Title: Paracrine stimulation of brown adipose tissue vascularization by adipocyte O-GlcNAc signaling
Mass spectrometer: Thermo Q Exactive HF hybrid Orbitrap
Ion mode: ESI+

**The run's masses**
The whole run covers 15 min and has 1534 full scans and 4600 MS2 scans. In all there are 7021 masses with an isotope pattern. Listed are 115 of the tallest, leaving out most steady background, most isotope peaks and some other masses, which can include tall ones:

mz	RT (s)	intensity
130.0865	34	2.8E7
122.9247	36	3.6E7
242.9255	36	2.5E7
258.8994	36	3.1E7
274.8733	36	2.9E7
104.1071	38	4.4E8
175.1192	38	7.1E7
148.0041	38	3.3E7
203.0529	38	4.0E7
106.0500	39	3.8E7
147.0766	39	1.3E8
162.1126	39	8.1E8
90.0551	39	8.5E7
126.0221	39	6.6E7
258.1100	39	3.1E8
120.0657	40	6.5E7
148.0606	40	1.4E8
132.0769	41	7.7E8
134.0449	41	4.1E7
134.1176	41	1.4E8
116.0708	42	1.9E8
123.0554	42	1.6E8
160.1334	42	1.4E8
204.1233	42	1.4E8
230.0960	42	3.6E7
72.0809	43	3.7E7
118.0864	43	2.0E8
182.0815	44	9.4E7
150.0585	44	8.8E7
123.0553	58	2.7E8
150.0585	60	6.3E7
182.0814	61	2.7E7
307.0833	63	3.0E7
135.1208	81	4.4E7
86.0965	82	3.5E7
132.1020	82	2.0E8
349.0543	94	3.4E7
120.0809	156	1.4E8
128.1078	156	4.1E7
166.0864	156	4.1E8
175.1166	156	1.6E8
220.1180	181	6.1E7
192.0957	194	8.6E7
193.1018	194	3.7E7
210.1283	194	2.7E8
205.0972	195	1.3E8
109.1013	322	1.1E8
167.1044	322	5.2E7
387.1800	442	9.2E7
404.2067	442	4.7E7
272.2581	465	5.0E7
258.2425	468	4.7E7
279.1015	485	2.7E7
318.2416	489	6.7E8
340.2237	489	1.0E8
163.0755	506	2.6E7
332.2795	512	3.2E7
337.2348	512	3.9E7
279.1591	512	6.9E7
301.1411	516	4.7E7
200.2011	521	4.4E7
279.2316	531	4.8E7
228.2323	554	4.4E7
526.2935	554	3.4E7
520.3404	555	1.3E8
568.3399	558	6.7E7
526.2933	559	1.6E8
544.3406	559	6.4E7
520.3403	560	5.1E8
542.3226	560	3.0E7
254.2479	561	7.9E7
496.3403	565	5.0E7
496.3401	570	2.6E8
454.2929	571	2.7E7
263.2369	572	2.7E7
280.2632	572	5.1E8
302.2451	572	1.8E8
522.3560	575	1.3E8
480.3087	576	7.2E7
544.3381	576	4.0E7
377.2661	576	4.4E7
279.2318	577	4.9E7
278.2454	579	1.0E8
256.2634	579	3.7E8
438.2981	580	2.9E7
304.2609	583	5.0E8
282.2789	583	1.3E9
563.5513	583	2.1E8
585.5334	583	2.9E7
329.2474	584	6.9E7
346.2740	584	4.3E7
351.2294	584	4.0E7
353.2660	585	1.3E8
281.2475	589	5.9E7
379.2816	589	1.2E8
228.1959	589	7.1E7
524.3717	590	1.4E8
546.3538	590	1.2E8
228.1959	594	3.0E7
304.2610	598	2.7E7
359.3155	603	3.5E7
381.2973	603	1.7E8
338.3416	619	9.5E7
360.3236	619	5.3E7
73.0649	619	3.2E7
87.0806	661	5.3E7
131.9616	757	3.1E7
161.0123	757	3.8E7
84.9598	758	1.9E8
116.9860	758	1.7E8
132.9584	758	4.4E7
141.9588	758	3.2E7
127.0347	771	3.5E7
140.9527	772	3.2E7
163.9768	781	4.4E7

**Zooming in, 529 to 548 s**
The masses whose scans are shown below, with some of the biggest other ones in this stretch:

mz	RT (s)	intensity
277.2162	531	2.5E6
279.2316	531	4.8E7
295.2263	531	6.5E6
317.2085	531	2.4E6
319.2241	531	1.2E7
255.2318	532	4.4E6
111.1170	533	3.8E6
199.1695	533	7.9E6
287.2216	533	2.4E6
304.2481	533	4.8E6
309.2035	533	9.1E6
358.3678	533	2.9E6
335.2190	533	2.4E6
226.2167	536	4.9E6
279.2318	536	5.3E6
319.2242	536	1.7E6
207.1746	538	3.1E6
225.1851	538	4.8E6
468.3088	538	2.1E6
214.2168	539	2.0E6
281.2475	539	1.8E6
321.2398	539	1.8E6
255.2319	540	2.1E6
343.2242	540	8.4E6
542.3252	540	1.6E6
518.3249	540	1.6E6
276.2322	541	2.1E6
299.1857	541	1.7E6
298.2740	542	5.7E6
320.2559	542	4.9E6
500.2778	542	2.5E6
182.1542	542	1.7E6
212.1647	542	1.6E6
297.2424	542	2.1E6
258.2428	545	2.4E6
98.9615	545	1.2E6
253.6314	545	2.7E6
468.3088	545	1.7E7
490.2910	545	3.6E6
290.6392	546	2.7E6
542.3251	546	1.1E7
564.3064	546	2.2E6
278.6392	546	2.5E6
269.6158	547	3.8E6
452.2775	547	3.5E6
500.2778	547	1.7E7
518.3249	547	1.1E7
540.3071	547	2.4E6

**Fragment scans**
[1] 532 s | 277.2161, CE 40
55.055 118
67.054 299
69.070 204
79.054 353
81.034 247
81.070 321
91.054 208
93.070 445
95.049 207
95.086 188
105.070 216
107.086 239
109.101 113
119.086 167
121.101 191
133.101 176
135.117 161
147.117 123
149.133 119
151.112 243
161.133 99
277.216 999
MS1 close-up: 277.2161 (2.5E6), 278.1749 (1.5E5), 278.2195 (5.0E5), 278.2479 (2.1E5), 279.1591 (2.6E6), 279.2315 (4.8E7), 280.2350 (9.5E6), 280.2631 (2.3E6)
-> Composition C18H29O2+; not identified further. Confidence 1.00.
Peaks: 277.216: C18H29O2+ (precursor) | 161.133: C12H17+ loss of C6H12O2 | 151.112: C10H15O+ loss of C8H14O | 149.133: C11H17+ loss of C7H12O2 | 147.117: C11H15+ loss of C7H14O2 | 135.117: C10H15+ loss of C8H14O2 | 133.101: C10H13+ loss of C8H16O2 | 121.101: C9H13+ loss of C9H16O2 | 119.086: C9H11+ loss of C9H18O2 | 109.101: C8H13+ loss of C10H16O2 | 107.086: C8H11+ loss of C10H18O2 | 105.070: C8H9+ loss of C10H20O2 | 95.086: C7H11+ loss of C11H18O2 | 95.049: C6H7O+ loss of C12H22O | 93.070: C7H9+ loss of C11H20O2 | 91.054: C7H7+ loss of C11H22O2 | 81.070: C6H9+ loss of C12H20O2 | 81.034: C5H5O+ loss of C13H24O | 79.054: C6H7+ loss of C12H22O2 | 69.070: C5H9+ | 67.054: C5H7+ | 55.055: C4H7+

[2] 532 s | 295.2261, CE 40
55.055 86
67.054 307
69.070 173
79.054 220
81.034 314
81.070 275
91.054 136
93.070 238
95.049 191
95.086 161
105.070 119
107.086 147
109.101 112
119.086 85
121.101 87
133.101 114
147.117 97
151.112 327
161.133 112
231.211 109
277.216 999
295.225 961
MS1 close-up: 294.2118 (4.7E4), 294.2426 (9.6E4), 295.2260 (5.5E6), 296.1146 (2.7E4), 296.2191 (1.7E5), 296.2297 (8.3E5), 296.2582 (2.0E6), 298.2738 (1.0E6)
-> FA 18:3;O, C18H30O3, [M+H]+ (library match). Only the carbons, unsaturation and extra oxygens of the chain are known. Compound class: fatty acid.
Peaks: 295.225: C18H31O3+ (precursor) | 277.216: C18H29O2+ loss of H2O | 231.211: C17H27+ loss of CH2O2 + H2O | 161.133: C12H17+ loss of C6H14O3 | 151.112: C10H15O+ loss of C8H16O2 | 147.117: C11H15+ loss of C7H16O3 | 133.101: C10H13+ loss of C8H18O3 | 121.101: C9H13+ loss of C9H18O3 | 119.086: C9H11+ loss of C9H20O3 | 109.101: C8H13+ loss of C10H18O3 | 107.086: C8H11+ loss of C10H20O3 | 105.070: C8H9+ loss of C10H22O3 | 95.086: C7H11+ | 95.049: C6H7O+ | 93.070: C7H9+ | 91.054: C7H7+ | 81.070: C6H9+ | 81.034: C5H5O+ | 79.054: C6H7+ | 69.070: C5H9+ | 67.054: C5H7+ | 55.055: C4H7+

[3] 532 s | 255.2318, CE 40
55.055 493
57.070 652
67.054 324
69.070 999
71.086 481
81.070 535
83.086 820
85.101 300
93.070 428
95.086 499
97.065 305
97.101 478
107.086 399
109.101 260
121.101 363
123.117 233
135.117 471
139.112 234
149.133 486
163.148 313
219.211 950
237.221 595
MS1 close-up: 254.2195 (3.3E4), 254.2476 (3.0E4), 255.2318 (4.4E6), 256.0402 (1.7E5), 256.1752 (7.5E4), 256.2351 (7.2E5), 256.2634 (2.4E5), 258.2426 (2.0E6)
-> Composition C16H31O2+; not identified further. Confidence 1.00. Class: Fatty Acyls.
Peaks: 237.221: C16H29O+ loss of H2O | 219.211: C16H27+ loss of 2 H2O | 139.112: C9H15O+ loss of C7H16O | 135.117: C10H15+ | 123.117: C9H15+ loss of C7H16O2 | 121.101: C9H13+ | 109.101: C8H13+ loss of C8H18O2 | 107.086: C8H11+ | 97.101: C7H13+ loss of C9H18O2 | 97.065: C6H9O+ loss of C10H22O | 95.086: C7H11+ loss of C9H20O2 | 93.070: C7H9+ | 85.101: C6H13+ loss of C10H18O2 | 83.086: C6H11+ loss of C10H20O2 | 81.070: C6H9+ loss of C10H22O2 | 71.086: C5H11+ loss of C11H20O2 | 69.070: C5H9+ loss of C11H22O2 | 67.054: C5H7+ loss of C11H24O2 | 57.070: C4H9+ loss of C12H22O2 | 55.055: C4H7+

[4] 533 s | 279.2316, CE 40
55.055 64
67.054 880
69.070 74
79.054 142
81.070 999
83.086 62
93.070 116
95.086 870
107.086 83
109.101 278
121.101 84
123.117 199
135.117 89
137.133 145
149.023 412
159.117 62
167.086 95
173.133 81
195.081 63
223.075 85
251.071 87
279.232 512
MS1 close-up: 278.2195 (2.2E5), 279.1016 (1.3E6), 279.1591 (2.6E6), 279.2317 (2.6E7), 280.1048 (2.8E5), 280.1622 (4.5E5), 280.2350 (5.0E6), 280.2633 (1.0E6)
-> Composition C18H31O2+; not identified further. Confidence 1.00. Class: Fatty Acyls.
Peaks: 279.232: C18H31O2+ (precursor) | 137.133: C10H17+ loss of C8H14O2 | 135.117: C10H15+ loss of C8H16O2 | 123.117: C9H15+ loss of C9H16O2 | 121.101: C9H13+ loss of C9H18O2 | 109.101: C8H13+ loss of C10H18O2 | 107.086: C8H11+ loss of C10H20O2 | 95.086: C7H11+ loss of C11H20O2 | 93.070: C7H9+ loss of C11H22O2 | 83.086: C6H11+ loss of C12H20O2 | 81.070: C6H9+ loss of C12H22O2 | 79.054: C6H7+ | 69.070: C5H9+ | 67.054: C5H7+ | 55.055: C4H7+

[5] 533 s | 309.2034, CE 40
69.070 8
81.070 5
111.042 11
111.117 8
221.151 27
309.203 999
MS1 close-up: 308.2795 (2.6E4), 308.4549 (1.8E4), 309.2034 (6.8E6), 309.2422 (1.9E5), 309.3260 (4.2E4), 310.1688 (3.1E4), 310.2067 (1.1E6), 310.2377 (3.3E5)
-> Tentatively 2,2,4-Trimethyl-1,3-pentadienol diisobutyrate, CC(C)C(=O)OCC(C)(C)C(OC(=O)C(C)C)C(C)C (C16H30O4, [M+Na]+). Confidence 0.60. Class: Carboxylic acids and derivatives.
Peaks: 309.203: C16H30NaO4+ (precursor) | 221.151: C12H22NaO2+ loss of C4H8O2 | 111.117: C8H15+ loss of C8H15NaO4 | 111.042: C4H8NaO2+ loss of C12H22O2 | 81.070: C6H9+ | 69.070: C5H9+
Possible structures for C16H30O4 [M+Na]+ (probability): 2,2,4-Trimethyl-1,3-pentadienol diisobutyrate, CC(C)C(=O)OCC(C)(C)C(OC(=O)C(C)C)C(C)C (0.60) | (3-butanoyloxy-2,2,4-trimethylpentyl) butanoate, CCCC(=O)OCC(C)(C)C(OC(=O)CCC)C(C)C (0.06) | 2,4,4-trimethylpentane-1,3-diyl bis(2-methylpropanoate), CC(C)C(=O)OCC(C)C(OC(=O)C(C)C)C(C)(C)C (0.06) | [2,2,4-trimethyl-3-(2-methylpropanoyloxy)pentyl] butanoate, CCCC(=O)OCC(C)(C)C(OC(=O)C(C)C)C(C)C (0.03) | something else (0.25)

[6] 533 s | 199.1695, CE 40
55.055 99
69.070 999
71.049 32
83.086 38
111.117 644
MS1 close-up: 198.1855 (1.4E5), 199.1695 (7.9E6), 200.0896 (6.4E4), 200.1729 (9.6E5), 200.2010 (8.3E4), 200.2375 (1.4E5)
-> Composition C12H23O2+; not identified further. Possibly formed in the source. Confidence 1.00.
Peaks: 111.117: C8H15+ loss of C4H8O2 | 69.070: C5H9+ loss of C7H14O2 | 55.055: C4H7+ loss of C8H16O2

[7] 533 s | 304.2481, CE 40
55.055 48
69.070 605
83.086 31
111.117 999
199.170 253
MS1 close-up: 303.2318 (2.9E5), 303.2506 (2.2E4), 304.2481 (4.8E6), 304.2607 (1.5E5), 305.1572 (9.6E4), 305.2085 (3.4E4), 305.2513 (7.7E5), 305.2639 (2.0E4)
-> Comes out with scan 5, and the two masses fit one molecule, C16H30O4, as [M+Na]+ there and [M+NH4]+ here. So this ion is probably C16H34NO4+.
Peaks: 199.170: C12H23O2+ loss of C4H11NO2 | 111.117: C8H15+ loss of C8H19NO4 | 69.070: C5H9+ | 55.055: C4H7+

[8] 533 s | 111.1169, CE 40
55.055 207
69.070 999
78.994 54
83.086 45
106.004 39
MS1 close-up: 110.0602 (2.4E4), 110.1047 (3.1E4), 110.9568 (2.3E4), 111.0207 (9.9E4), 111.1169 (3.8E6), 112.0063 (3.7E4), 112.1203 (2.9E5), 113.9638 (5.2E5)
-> Elutes with scan 5, which has this ion among its fragments, so it may be a piece broken off in the ion source. From this scan alone: Composition C8H15+; not identified further. Confidence 1.00.
Peaks: 83.086: C6H11+ loss of C2H4 | 69.070: C5H9+ loss of C3H6 | 55.055: C4H7+ loss of C4H8

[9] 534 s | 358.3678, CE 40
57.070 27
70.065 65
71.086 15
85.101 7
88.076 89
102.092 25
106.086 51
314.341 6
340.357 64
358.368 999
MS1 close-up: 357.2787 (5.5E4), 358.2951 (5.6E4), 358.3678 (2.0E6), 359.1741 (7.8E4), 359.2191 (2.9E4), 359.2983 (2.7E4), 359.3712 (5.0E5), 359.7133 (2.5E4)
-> Composition C22H48NO2+; not identified further. Confidence 1.00.
Peaks: 358.368: C22H48NO2+ (precursor) | 340.357: C22H46NO+ loss of H2O | 314.341: C20H44NO+ loss of C2H4O | 85.101: C6H13+ | 71.086: C5H11+ | 57.070: C4H9+

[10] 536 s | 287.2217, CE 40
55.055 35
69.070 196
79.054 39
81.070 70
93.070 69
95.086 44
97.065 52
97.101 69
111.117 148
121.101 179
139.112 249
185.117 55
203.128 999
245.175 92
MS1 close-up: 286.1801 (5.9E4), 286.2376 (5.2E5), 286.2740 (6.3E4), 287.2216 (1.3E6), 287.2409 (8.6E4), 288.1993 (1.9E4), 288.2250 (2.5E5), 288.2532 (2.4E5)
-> Elutes with scan 5, and together they fit one molecule, C16H30O4, as [M+Na]+ there and [M+H]+ here. That would make the ion C16H31O4+.
Peaks: 245.175: C13H25O4+ loss of C3H6 | 203.128: C10H19O4+ loss of C6H12 | 185.117: C10H17O3+ loss of C6H14O | 139.112: C9H15O+ loss of C7H16O3 | 121.101: C9H13+ | 111.117: C8H15+ loss of C8H16O4 | 97.101: C7H13+ loss of C9H18O4 | 97.065: C6H9O+ loss of C10H22O3 | 95.086: C7H11+ loss of C9H20O4 | 93.070: C7H9+ | 81.070: C6H9+ | 69.070: C5H9+

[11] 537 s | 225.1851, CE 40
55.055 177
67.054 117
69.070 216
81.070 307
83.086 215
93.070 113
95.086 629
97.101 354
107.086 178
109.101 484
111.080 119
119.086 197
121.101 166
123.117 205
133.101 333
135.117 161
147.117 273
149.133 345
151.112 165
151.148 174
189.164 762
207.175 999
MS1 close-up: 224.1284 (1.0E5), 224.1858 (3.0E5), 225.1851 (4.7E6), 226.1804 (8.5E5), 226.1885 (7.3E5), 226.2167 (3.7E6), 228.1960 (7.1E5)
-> Level 3: related to FA 18:2, with -C4H8 (-56.0626 Da). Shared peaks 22, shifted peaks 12. Formula C14H24O2, [M+H]+. Likely change: C4H8 fewer (shorter chain). The scaffold is a hypothesis.
Peaks: 207.175: C14H23O+ loss of H2O | 189.164: C14H21+ loss of 2 H2O | 151.148: C11H19+ loss of C3H6O2 | 151.112: C10H15O+ loss of C4H10O | 149.133: C11H17+ loss of C3H8O2 | 147.117: C11H15+ | 135.117: C10H15+ loss of C4H10O2 | 123.117: C9H15+ loss of C5H10O2 | 121.101: C9H13+ loss of C5H12O2 | 119.086: C9H11+ | 111.080: C7H11O+ loss of C7H14O | 109.101: C8H13+ loss of C6H12O2 | 107.086: C8H11+ loss of C6H14O2 | 97.101: C7H13+ loss of C7H12O2 | 95.086: C7H11+ loss of C7H14O2 | 93.070: C7H9+ loss of C7H16O2 | 83.086: C6H11+ loss of C8H14O2 | 81.070: C6H9+ loss of C8H16O2 | 69.070: C5H9+ loss of C9H16O2 | 67.054: C5H7+ loss of C9H18O2 | 55.055: C4H7+ loss of C10H18O2

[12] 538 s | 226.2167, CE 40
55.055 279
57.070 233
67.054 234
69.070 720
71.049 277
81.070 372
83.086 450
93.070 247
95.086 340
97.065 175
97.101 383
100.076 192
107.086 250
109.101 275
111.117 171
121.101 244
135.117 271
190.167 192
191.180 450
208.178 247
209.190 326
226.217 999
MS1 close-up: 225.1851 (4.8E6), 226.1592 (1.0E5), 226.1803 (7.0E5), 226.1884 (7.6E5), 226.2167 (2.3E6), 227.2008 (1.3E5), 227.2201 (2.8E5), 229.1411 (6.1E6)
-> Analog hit: FA 14:1 | [M+H]+ | delta -0.9840 | +HN -O. (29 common, 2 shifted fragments) Likely C14H27NO, observed as [M+H]+. Likely change: O replaced by NH (such as acid to amide). The formula is firmer than the structure.
Peaks: 226.217: C14H28NO+ (precursor) | 209.190: C14H25O+ loss of NH3 | 191.180: C14H23+ loss of H2O + NH3 | 121.101: C9H13+ | 111.117: C8H15+ loss of C6H13NO | 109.101: C8H13+ loss of C6H15NO | 107.086: C8H11+ | 97.101: C7H13+ loss of C7H15NO | 97.065: C6H9O+ loss of C8H19N | 95.086: C7H11+ loss of C7H17NO | 93.070: C7H9+ | 83.086: C6H11+ loss of C8H17NO | 81.070: C6H9+ loss of C8H19NO | 71.049: C4H7O+ loss of C10H21N | 69.070: C5H9+ loss of C9H19NO | 67.054: C5H7+ loss of C9H21NO | 57.070: C4H9+ loss of C10H19NO | 55.055: C4H7+ loss of C10H21NO

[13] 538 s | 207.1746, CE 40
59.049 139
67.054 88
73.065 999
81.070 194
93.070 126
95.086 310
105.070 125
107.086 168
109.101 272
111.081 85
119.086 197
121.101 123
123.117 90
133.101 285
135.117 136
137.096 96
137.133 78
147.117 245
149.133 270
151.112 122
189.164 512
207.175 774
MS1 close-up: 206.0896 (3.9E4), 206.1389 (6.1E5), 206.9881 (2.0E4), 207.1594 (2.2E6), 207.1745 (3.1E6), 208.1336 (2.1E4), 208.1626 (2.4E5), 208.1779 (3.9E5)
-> Elutes with scan 11, and together they fit one molecule, C14H24O2, as [M+H]+ there and [M+H-H2O]+ here. The ion is then C14H23O+.
Peaks: 207.175: C14H23O+ (precursor) | 189.164: C14H21+ loss of H2O | 151.112: C10H15O+ loss of C4H8 | 149.133: C11H17+ loss of C3H6O | 147.117: C11H15+ loss of C3H8O | 137.133: C10H17+ loss of C4H6O | 137.096: C9H13O+ loss of C5H10 | 135.117: C10H15+ loss of C4H8O | 133.101: C10H13+ loss of C4H10O | 123.117: C9H15+ loss of C5H8O | 121.101: C9H13+ loss of C5H10O | 119.086: C9H11+ loss of C5H12O | 111.081: C7H11O+ loss of C7H12 | 109.101: C8H13+ loss of C6H10O | 107.086: C8H11+ loss of C6H12O | 105.070: C8H9+ loss of C6H14O | 95.086: C7H11+ loss of C7H12O | 93.070: C7H9+ loss of C7H14O | 81.070: C6H9+ loss of C8H14O | 73.065: C4H9O+ loss of C10H14 | 67.054: C5H7+ loss of C9H16O | 59.049: C3H7O+ loss of C11H16

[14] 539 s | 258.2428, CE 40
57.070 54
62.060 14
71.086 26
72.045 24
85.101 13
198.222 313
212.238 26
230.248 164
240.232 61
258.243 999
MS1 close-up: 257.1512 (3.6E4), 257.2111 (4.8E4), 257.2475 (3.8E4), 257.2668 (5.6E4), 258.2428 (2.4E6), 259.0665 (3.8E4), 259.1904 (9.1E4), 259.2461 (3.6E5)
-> Likely formula C15H31NO2 ([M+H]+, ion C15H32NO2+). Confidence 0.89. Class: Carboxylic acids and derivatives.
Peaks: 258.243: C15H32NO2+ (precursor) | 240.232: C15H30NO+ loss of H2O | 230.248: C14H32NO+ loss of CO | 212.238: C14H30N+ loss of CH2O2 | 198.222: C13H28N+ loss of C2H4O2 | 85.101: C6H13+ loss of C9H19NO2 | 72.045: C3H6NO+ loss of C12H26O | 71.086: C5H11+ loss of C10H21NO2 | 62.060: C2H8NO+ loss of C13H24O | 57.070: C4H9+
Possible structures for C15H31NO2 [M+H]+ (probability): 3-(dodecylamino)propanoic acid, CCCCCCCCCCCCNCCC(=O)O (0.28) | CCCCCCCCCCCCN(C=O)CCO (in silico) (0.03) | something else (0.69)

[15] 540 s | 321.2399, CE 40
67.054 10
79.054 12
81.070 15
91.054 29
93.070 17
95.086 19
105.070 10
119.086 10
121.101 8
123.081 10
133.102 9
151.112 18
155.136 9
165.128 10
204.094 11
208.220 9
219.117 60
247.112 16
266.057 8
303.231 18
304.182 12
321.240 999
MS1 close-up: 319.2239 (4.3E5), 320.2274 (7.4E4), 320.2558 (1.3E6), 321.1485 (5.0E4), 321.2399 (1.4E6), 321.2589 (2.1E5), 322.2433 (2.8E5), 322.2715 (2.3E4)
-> Best ion formula, uncertain: C18H34NaO3+. This spectrum alone may not be enough to confirm it. Confidence 0.76.
Peaks: 321.240: C18H34NaO3+ (precursor) | 303.231: C18H32NaO2+ loss of H2O | 165.128: C11H17O+ | 151.112: C10H15O+ | 133.102: C10H13+ | 123.081: C8H11O+ | 121.101: C9H13+ | 119.086: C9H11+ | 105.070: C8H9+ | 95.086: C7H11+ | 93.070: C7H9+ | 91.054: C7H7+ | 81.070: C6H9+ | 79.054: C6H7+ | 67.054: C5H7+
Possible structures for C18H34O3 [M+Na]+ (probability): FA 18:1+1O, CCCCCCCCC1OC1CCCCCCCC(=O)O (0.20) | something else (0.80)

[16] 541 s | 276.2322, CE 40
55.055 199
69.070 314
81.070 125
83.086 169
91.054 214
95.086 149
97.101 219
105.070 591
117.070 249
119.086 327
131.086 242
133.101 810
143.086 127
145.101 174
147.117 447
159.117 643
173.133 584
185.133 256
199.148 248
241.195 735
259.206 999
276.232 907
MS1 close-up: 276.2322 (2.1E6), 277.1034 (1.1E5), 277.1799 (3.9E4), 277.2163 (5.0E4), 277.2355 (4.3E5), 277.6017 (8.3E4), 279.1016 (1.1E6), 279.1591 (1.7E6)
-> Best ion formula, uncertain: C18H30NO+. Confidence 0.78.
Peaks: 276.232: C18H30NO+ (precursor) | 259.206: C18H27O+ loss of NH3 | 241.195: C18H25+ loss of H2O + NH3 | 199.148: C15H19+ | 173.133: C13H17+ loss of C5H13NO | 159.117: C12H15+ loss of C6H15NO | 147.117: C11H15+ loss of C7H15NO | 145.101: C11H13+ loss of C7H17NO | 143.086: C11H11+ | 133.101: C10H13+ loss of C8H17NO | 131.086: C10H11+ loss of C8H19NO | 119.086: C9H11+ loss of C9H19NO | 117.070: C9H9+ loss of C9H21NO | 105.070: C8H9+ loss of C10H21NO | 97.101: C7H13+ loss of C11H17NO | 95.086: C7H11+ loss of C11H19NO | 91.054: C7H7+ loss of C11H23NO | 83.086: C6H11+ loss of C12H19NO | 81.070: C6H9+ loss of C12H21NO | 69.070: C5H9+ | 55.055: C4H7+

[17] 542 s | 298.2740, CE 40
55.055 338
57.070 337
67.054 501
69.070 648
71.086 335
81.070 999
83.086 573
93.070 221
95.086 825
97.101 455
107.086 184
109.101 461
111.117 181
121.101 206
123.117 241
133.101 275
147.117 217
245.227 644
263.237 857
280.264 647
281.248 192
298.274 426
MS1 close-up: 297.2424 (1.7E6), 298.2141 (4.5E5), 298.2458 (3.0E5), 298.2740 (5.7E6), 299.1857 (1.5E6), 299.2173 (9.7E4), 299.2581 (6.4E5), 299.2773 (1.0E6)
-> Composition C18H36NO2+; not identified further. Confidence 1.00.
Peaks: 298.274: C18H36NO2+ (precursor) | 281.248: C18H33O2+ loss of NH3 | 280.264: C18H34NO+ loss of H2O | 263.237: C18H31O+ loss of H2O + NH3 | 245.227: C18H29+ loss of 2 H2O + NH3 | 147.117: C11H15+ | 133.101: C10H13+ | 123.117: C9H15+ loss of C9H21NO2 | 121.101: C9H13+ | 111.117: C8H15+ loss of C10H21NO2 | 109.101: C8H13+ loss of C10H23NO2 | 107.086: C8H11+ | 97.101: C7H13+ | 95.086: C7H11+ | 93.070: C7H9+ | 83.086: C6H11+ | 81.070: C6H9+ | 71.086: C5H11+ | 69.070: C5H9+ | 67.054: C5H7+ | 57.070: C4H9+ | 55.055: C4H7+

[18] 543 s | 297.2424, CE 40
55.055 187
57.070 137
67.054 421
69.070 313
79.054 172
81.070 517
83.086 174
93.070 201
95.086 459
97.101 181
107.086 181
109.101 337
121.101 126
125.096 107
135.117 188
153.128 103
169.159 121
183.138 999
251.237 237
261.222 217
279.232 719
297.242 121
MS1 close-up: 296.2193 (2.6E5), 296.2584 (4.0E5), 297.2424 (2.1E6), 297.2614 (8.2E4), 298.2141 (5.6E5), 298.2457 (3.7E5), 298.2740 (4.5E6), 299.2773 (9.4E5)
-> Composition C18H33O3+; not identified further. Confidence 1.00.
Peaks: 297.242: C18H33O3+ (precursor) | 279.232: C18H31O2+ loss of H2O | 261.222: C18H29O+ loss of 2 H2O | 251.237: C17H31O+ loss of CH2O2 | 183.138: C11H19O2+ loss of C7H14O | 169.159: C11H21O+ loss of C7H12O2 | 153.128: C10H17O+ loss of C8H16O2 | 135.117: C10H15+ loss of C8H18O3 | 125.096: C8H13O+ loss of C10H20O2 | 121.101: C9H13+ loss of C9H20O3 | 109.101: C8H13+ loss of C10H20O3 | 107.086: C8H11+ loss of C10H22O3 | 97.101: C7H13+ | 95.086: C7H11+ | 93.070: C7H9+ | 83.086: C6H11+ | 81.070: C6H9+ | 79.054: C6H7+ | 69.070: C5H9+ | 67.054: C5H7+ | 57.070: C4H9+ | 55.055: C4H7+

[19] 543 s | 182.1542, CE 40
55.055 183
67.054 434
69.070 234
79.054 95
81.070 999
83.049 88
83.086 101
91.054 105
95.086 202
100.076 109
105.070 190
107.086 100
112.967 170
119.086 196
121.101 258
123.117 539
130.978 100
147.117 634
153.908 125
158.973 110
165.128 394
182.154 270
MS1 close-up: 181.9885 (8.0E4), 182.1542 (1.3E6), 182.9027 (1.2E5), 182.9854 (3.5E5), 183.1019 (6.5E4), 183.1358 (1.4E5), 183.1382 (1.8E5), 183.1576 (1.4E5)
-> Composition C11H20NO+; not identified further. Confidence 0.99.
Peaks: 182.154: C11H20NO+ (precursor) | 165.128: C11H17O+ loss of NH3 | 147.117: C11H15+ loss of H2O + NH3 | 123.117: C9H15+ loss of C2H5NO | 121.101: C9H13+ loss of C2H7NO | 119.086: C9H11+ | 107.086: C8H11+ loss of C3H9NO | 105.070: C8H9+ | 100.076: C5H10NO+ loss of C6H10 | 95.086: C7H11+ loss of C4H9NO | 91.054: C7H7+ | 83.086: C6H11+ loss of C5H9NO | 83.049: C5H7O+ loss of C6H13N | 81.070: C6H9+ loss of C5H11NO | 79.054: C6H7+ loss of C5H13NO | 69.070: C5H9+ loss of C6H11NO | 67.054: C5H7+ loss of C6H13NO | 55.055: C4H7+ loss of C7H13NO

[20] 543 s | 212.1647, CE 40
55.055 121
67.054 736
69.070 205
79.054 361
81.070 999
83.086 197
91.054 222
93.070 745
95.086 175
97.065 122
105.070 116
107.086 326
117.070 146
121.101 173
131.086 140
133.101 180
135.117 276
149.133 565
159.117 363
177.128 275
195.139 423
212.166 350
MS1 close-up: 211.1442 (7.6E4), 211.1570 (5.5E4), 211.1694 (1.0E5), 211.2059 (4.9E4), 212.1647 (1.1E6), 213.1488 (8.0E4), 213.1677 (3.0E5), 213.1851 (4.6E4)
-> Composition C12H22NO2+; not identified further. Confidence 1.00.
Peaks: 212.166: C12H22NO2+ (precursor) | 195.139: C12H19O2+ loss of NH3 | 177.128: C12H17O+ loss of H2O + NH3 | 159.117: C12H15+ loss of 2 H2O + NH3 | 149.133: C11H17+ loss of CH5NO2 | 135.117: C10H15+ loss of C2H7NO2 | 133.101: C10H13+ | 131.086: C10H11+ | 121.101: C9H13+ loss of C3H9NO2 | 117.070: C9H9+ | 107.086: C8H11+ loss of C4H11NO2 | 105.070: C8H9+ | 97.065: C6H9O+ loss of C6H13NO | 95.086: C7H11+ loss of C5H11NO2 | 93.070: C7H9+ loss of C5H13NO2 | 91.054: C7H7+ | 83.086: C6H11+ loss of C6H11NO2 | 81.070: C6H9+ loss of C6H13NO2 | 79.054: C6H7+ loss of C6H15NO2 | 69.070: C5H9+ loss of C7H13NO2 | 67.054: C5H7+ loss of C7H15NO2 | 55.055: C4H7+ loss of C8H15NO2

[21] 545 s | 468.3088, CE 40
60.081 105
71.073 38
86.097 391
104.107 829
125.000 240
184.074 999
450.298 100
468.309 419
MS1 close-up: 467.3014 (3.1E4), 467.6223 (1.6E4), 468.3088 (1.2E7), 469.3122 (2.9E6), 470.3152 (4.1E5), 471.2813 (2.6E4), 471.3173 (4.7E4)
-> Fragments are those of a lysophosphatidylcholine. Mass fits LPC 14:0, C22H46NO7P, as [M+H]+.
Peaks: 468.309: C22H47NO7P+ (precursor) | 450.298: C22H45NO6P+ loss of H2O | 184.074: C5H15NO4P+ | 125.000: C2H6O4P+ | 104.107: C5H14NO+ | 86.097: C5H12N+ | 60.081: C3H10N+

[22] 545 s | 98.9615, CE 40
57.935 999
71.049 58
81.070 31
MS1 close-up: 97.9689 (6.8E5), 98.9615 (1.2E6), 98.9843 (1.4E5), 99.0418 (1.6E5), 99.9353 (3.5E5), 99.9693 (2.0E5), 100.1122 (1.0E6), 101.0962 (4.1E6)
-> Likely inorganic or metal-containing ion. Confidence 0.80.

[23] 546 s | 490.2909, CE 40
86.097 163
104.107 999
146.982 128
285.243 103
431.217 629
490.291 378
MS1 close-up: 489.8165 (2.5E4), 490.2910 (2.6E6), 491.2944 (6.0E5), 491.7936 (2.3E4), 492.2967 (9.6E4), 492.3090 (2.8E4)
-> Elutes with scan 21, and together they fit one molecule, C22H46NO7P, as [M+H]+ there and [M+Na]+ here. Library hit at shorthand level: LPC 14:0 | C22H46NO7P | [M+Na]+. The spectrum gives chain length, not branching or attachment site. (lysophosphatidylcholine).
Peaks: 490.291: C22H46NNaO7P+ (precursor) | 431.217: C19H37NaO7P+ loss of C3H9N | 285.243: C17H33O3+ | 146.982: C2H5NaO4P+ | 104.107: C5H14NO+ | 86.097: C5H12N+

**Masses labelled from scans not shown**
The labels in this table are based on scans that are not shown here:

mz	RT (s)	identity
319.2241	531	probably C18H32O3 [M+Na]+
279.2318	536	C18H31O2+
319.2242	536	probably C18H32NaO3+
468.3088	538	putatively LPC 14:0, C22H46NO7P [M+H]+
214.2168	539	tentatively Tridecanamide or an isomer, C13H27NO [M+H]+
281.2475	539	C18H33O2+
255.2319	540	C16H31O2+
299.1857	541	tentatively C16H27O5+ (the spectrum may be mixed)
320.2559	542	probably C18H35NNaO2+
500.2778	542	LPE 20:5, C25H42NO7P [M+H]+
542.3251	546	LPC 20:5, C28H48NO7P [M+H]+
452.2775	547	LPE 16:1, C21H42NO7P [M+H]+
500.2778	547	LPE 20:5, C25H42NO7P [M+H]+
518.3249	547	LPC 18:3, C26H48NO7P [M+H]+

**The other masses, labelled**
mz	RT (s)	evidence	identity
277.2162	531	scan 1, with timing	probably [M+H-H2O]+ of the molecule that gives 295.2263 (putatively FA 18:3;O)
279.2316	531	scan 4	C18H31O2+
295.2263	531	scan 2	putatively FA 18:3;O, C18H30O3 [M+H]+
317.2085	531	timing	probably [M+Na]+ of the molecule that gives 295.2263 (putatively FA 18:3;O)
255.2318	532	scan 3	C16H31O2+
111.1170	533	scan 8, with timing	C8H15+, probably an in-source fragment of the molecule that gives 309.2035 (C16H30O4), usually a lab contaminant
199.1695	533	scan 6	C12H23O2+
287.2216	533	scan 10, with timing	probably [M+H]+ of the molecule that gives 309.2035 (C16H30O4), usually a lab contaminant
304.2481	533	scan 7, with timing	probably [M+NH4]+ of the molecule that gives 309.2035 (C16H30O4), usually a lab contaminant
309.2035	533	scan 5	tentatively 2,2,4-Trimethyl-1,3-pentadienol diisobutyrate, C16H30O4 [M+Na]+, usually a lab contaminant
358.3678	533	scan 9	C22H48NO2+
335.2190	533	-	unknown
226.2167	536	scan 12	probably C14H27NO [M+H]+
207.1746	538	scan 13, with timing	probably [M+H-H2O]+ of the molecule that gives 225.1851 (C14H24O2)
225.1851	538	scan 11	probably C14H24O2 [M+H]+
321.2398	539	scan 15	tentatively C18H34NaO3+
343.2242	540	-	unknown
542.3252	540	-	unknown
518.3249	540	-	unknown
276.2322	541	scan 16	tentatively C18H30NO+
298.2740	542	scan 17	C18H36NO2+
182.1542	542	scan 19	C11H20NO+
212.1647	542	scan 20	C12H22NO2+
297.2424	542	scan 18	C18H33O3+
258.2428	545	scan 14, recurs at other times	probably C15H31NO2 [M+H]+ (perhaps background, or a peak's tail)
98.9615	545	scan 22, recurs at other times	probably an inorganic or metal-containing ion (perhaps background, or a peak's tail)
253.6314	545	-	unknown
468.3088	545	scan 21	LPC 14:0, C22H46NO7P [M+H]+
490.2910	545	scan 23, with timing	probably [M+Na]+ of the molecule that gives 468.3088 (LPC 14:0)
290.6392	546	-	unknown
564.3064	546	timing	probably [M+Na]+ of the molecule that gives 542.3251 (LPC 20:5)
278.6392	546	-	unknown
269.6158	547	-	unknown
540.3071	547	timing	probably [M+Na]+ of the molecule that gives 518.3249 (LPC 18:3)

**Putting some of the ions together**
- At 531 s, 3 masses probably come from one molecule, putatively FA 18:3;O (C18H30O3): 295.2263 [M+H]+, 317.2085 [M+Na]+ and 277.2162 [M+H-H2O]+.
- At 533 s, 4 masses probably come from one molecule, tentatively 2,2,4-Trimethyl-1,3-pentadienol diisobutyrate (C16H30O4), usually a lab contaminant: 309.2035 [M+Na]+, 287.2216 [M+H]+, 304.2481 [M+NH4]+ and 111.1170 fragment.
- At 538 s, 2 masses probably come from one molecule, C14H24O2: 225.1851 [M+H]+ and 207.1746 [M+H-H2O]+.
- At 545 s, 2 masses probably come from one molecule, LPC 14:0 (C22H46NO7P): 468.3088 [M+H]+ and 490.2910 [M+Na]+.
- At 546 s, 2 masses probably come from one molecule, LPC 20:5 (C28H48NO7P): 542.3251 [M+H]+ and 564.3064 [M+Na]+.
- At 547 s, 2 masses probably come from one molecule, LPC 18:3 (C26H48NO7P): 518.3249 [M+H]+ and 540.3071 [M+Na]+.